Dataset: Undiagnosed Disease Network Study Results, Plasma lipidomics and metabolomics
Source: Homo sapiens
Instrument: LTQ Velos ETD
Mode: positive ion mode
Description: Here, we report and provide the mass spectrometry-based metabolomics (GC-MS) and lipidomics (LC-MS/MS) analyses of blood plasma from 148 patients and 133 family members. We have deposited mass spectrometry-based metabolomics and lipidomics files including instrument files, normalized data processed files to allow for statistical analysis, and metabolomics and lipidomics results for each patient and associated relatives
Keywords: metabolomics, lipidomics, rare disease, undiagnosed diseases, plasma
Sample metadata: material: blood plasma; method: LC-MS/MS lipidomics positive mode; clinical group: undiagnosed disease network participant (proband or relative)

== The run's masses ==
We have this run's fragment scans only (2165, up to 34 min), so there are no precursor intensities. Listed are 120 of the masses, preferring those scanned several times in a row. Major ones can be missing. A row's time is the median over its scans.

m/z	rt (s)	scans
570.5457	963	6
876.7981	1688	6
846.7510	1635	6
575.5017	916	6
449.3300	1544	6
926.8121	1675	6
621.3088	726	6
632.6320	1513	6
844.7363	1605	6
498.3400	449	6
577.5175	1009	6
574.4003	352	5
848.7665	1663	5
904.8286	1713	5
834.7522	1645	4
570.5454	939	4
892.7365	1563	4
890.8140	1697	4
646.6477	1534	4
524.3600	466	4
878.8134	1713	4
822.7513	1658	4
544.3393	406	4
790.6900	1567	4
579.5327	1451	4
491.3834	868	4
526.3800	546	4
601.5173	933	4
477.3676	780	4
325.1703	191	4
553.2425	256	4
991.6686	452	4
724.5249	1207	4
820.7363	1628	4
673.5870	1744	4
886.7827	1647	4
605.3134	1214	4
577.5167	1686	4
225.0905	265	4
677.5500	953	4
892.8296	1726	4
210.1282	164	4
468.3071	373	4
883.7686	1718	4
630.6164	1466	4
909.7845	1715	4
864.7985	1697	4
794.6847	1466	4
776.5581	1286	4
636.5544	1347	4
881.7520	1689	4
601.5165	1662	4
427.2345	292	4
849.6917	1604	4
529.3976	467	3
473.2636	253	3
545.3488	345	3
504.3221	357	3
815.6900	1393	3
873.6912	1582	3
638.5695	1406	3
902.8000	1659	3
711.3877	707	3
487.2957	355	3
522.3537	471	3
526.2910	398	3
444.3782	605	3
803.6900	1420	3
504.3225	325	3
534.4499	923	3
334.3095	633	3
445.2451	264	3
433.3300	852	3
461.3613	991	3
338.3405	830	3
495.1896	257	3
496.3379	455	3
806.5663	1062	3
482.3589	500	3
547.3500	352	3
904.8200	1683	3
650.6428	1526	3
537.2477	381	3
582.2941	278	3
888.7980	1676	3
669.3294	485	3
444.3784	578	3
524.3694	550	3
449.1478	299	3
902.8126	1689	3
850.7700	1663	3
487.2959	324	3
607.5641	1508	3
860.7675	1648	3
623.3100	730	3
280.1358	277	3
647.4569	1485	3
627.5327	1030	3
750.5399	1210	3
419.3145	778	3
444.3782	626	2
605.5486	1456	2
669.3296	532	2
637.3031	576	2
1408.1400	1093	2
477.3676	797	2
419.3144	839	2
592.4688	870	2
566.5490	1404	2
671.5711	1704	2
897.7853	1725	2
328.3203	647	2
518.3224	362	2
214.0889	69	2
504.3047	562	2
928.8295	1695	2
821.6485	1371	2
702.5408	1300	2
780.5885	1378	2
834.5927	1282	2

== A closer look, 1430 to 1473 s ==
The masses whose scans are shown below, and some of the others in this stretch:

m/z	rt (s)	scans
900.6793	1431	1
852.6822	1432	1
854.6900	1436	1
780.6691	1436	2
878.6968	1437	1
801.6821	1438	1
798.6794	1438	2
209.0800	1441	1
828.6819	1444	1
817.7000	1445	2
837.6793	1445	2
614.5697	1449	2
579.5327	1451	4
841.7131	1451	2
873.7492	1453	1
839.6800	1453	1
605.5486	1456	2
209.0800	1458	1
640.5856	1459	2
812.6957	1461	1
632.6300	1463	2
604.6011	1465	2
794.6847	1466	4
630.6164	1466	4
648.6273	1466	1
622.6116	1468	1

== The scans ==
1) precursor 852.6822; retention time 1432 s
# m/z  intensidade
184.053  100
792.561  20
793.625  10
Likely the lipid PC O-42:4 (C50H94NO7P, [M+H]+). This scan alone may not settle the call. (p = 0.75)

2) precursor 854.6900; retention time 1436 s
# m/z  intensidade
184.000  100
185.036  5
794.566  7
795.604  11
A weak lead: PC O-42:4, C50H94NO7P, [M+H]+. The selected precursor is its M+2 isotope peak. (p = 0.53)

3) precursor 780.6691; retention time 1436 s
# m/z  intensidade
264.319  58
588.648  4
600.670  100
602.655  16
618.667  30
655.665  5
The ion is C47H90NO7+. This scan alone may not settle the call.

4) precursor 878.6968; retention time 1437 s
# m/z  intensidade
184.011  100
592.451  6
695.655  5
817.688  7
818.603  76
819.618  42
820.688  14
Ion formula probably C52H97NO7P+. This scan alone may not settle the call. Some main peaks are unassigned, so the spectrum may be mixed.

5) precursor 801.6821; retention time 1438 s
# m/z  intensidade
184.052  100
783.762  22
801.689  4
Ion formula probably C46H94N2O6P+. (p = 0.84)

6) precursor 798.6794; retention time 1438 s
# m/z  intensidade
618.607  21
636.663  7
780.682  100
The ion is C47H92NO8+. This scan alone may not settle the call. Some main peaks are unassigned, so the spectrum may be mixed.

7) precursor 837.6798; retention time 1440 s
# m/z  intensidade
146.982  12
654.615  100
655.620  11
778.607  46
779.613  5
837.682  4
Likely the lipid SM 42:1;O2 (C47H95N2O6P, [M+Na]+). (p = 0.82).
Peak assignments: m/z 837.682 C47H95N2NaO6P+ precursor | m/z 778.607 C44H86NNaO6P+ | m/z 146.982 C2H5NaO4P+

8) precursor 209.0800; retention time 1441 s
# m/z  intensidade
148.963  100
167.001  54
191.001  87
Ion formula probably C11H13O4+. This scan alone may not settle the call. Some main peaks are unassigned, so the spectrum may be mixed.

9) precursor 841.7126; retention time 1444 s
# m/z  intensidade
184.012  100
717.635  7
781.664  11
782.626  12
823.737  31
Ion formula probably C49H98N2O6P+. This scan alone may not settle the call.

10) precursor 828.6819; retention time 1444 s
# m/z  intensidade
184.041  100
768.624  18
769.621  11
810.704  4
The ion is C48H95NO7P+. This scan alone may not settle the call.

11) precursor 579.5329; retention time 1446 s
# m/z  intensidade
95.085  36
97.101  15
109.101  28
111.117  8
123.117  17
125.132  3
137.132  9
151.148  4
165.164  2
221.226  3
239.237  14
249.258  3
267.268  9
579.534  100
Ion formula probably C37H71O4+.
Peak assignments: m/z 579.534 C37H71O4+ precursor | m/z 267.268 C18H35O+ | m/z 249.258 C18H33+ | m/z 239.237 C16H31O+ | m/z 221.226 C16H29+ | m/z 165.164 C12H21+ | m/z 151.148 C11H19+ | m/z 137.132 C10H17+ | m/z 125.132 C9H17+ | m/z 123.117 C9H15+ | m/z 111.117 C8H15+ | m/z 109.101 C8H13+ | m/z 97.101 C7H13+ | m/z 95.085 C7H11+

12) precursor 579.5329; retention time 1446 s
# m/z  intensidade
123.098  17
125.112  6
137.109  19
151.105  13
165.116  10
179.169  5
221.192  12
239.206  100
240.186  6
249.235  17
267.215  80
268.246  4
The ion is C37H71O4+. This scan alone may not settle the call.

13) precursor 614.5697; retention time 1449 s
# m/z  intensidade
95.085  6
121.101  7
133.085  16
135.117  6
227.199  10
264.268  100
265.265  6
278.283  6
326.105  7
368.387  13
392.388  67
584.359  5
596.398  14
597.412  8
Ion formula probably C37H76NO5+. (p = 0.57).
Peak assignments: m/z 368.387 C24H50NO+ | m/z 278.283 C19H36N+ | m/z 264.268 C18H34N+ | m/z 227.199 C14H27O2+ | m/z 135.117 C10H15+ | m/z 121.101 C9H13+ | m/z 95.085 C7H11+

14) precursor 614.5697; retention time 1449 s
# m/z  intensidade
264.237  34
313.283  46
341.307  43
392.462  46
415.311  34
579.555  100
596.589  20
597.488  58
Ion formula probably C37H76NO5+.

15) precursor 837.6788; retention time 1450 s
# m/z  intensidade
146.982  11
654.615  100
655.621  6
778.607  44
Likely the lipid SM 42:1;O2 (C47H95N2O6P, [M+Na]+). (p = 0.83).
Peak assignments: m/z 778.607 C44H86NNaO6P+ | m/z 146.982 C2H5NaO4P+

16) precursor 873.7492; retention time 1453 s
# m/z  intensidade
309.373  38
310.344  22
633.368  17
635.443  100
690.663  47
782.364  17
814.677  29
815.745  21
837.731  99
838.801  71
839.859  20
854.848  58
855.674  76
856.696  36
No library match. Formula: undetermined. Losses from the precursor: 2 H2O to 837.731, C3H9N to 814.677.

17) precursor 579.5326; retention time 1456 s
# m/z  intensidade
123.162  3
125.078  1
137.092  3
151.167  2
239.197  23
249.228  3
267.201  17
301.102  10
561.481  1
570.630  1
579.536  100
The ion is C37H71O4+. This scan alone may not settle the call.

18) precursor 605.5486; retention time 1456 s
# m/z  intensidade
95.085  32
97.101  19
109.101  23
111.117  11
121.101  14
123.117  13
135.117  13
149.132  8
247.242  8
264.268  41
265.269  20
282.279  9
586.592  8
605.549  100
The ion is C39H73O4+. (p = 0.96).
Peak assignments: m/z 605.549 C39H73O4+ precursor | m/z 247.242 C18H31+ | m/z 149.132 C11H17+ | m/z 135.117 C10H15+ | m/z 123.117 C9H15+ | m/z 121.101 C9H13+ | m/z 111.117 C8H15+ | m/z 109.101 C8H13+ | m/z 97.101 C7H13+ | m/z 95.085 C7H11+

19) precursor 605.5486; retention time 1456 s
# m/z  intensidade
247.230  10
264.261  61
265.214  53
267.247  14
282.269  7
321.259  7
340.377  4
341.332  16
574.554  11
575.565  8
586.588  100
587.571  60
The ion is C39H73O4+. This scan alone may not settle the call. Some main peaks are unassigned, so the spectrum may be mixed.

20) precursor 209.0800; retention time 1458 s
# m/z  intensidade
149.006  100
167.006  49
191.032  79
Ion formula probably C11H13O4+. Some main peaks are unassigned, so the spectrum may be mixed.

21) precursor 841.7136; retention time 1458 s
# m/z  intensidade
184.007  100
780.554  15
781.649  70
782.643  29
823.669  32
Likely the lipid SM 44:2;O2 (C49H97N2O6P, [M+H]+). This scan alone may not settle the call. (p = 0.72).
Peak assignments: m/z 782.643 C46H89NO6P+

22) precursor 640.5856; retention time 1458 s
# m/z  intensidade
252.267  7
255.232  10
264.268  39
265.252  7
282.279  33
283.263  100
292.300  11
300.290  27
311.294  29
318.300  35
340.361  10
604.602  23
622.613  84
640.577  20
A weak lead: Cer 39:1;O4, C39H77NO5, [M+H]+. (p = 0.64).
Peak assignments: m/z 318.300 C18H40NO3+ | m/z 311.294 C20H39O2+ | m/z 300.290 C18H38NO2+ | m/z 292.300 C20H38N+ | m/z 283.263 C18H35O2+ | m/z 282.279 C18H36NO+ | m/z 265.252 C18H33O+ | m/z 264.268 C18H34N+ | m/z 252.267 C17H34N+

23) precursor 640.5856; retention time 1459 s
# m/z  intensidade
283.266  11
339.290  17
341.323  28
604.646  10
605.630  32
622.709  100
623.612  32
Ion formula probably C39H78NO5+. Some main peaks are unassigned, so the spectrum may be mixed.

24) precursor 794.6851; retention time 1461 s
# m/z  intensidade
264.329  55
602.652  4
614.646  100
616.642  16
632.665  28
The ion is C48H92NO7+. This scan alone may not settle the call.

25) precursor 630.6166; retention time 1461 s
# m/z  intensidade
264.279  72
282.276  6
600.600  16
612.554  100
Ion formula probably C42H80NO2+. Some main peaks are unassigned, so the spectrum may be mixed.

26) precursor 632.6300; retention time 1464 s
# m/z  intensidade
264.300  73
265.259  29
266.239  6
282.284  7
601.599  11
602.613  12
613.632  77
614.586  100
The ion is C42H82NO2+. This scan alone may not settle the call. Some main peaks are unassigned, so the spectrum may be mixed.

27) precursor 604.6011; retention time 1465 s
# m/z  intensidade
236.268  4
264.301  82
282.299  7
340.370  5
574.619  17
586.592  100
Likely the lipid Cer 40:1;O2 (C40H79NO3, [M+H-H2O]+). This scan alone may not settle the call. (p = 0.71).
Peak assignments: m/z 586.592 C40H76NO+

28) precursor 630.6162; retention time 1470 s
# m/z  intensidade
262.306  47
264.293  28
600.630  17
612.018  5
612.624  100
The ion is C42H80NO2+. This scan alone may not settle the call. Some main peaks are unassigned, so the spectrum may be mixed.

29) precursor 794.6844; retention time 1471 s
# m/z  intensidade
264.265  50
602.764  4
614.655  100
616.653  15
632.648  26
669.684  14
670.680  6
The ion is C48H92NO7+. This scan alone may not settle the call.

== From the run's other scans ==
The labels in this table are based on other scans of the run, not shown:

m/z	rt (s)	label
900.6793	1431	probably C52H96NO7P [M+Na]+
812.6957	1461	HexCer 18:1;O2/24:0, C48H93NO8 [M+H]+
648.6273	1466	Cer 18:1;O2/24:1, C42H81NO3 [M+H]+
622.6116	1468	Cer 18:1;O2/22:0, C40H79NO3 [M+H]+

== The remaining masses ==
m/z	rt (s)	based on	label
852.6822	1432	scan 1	likely PC O-42:4, C50H94NO7P [M+H]+
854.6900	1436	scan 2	perhaps an isotope peak of C50H95NO7P+
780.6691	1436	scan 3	probably C47H90NO7+
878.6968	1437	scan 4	tentatively C52H97NO7P+ (the spectrum may be mixed)
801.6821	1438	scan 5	tentatively C46H94N2O6P+
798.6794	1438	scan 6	probably C47H92NO8+ (the spectrum may be mixed)
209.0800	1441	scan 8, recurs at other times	tentatively C11H13O4+ (the spectrum may be mixed) (perhaps background, or a peak's tail)
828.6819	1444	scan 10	probably C48H95NO7P+
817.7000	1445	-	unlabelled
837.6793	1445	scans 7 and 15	likely SM 42:1;O2, C47H95N2O6P [M+Na]+
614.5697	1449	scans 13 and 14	tentatively C37H76NO5+
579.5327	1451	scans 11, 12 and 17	tentatively C37H71O4+
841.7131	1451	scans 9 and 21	likely SM 44:2;O2, C49H97N2O6P [M+H]+
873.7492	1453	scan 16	unlabelled
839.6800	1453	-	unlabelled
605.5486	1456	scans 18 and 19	C39H73O4+
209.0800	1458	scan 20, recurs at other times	tentatively C11H13O4+ (the spectrum may be mixed) (perhaps background, or a peak's tail)
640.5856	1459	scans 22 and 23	tentatively Cer 39:1;O4, C39H77NO5 [M+H]+
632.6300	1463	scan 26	probably C42H82NO2+ (the spectrum may be mixed)
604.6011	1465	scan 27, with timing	probably [M+H-H2O]+ of the molecule that gives 622.6116 (Cer 18:1;O2/22:0)
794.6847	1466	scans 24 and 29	probably C48H92NO7+
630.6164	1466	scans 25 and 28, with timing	probably [M+H-H2O]+ of the molecule that gives 648.6273 (Cer 18:1;O2/24:1)

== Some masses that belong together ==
- At 1466 s, 2 masses probably come from one molecule, Cer 18:1;O2/24:1 (C42H81NO3): 648.6273 [M+H]+ and 630.6164 [M+H-H2O]+.
- At 1468 s, 2 masses probably come from one molecule, Cer 18:1;O2/22:0 (C40H79NO3): 622.6116 [M+H]+ and 604.6011 [M+H-H2O]+.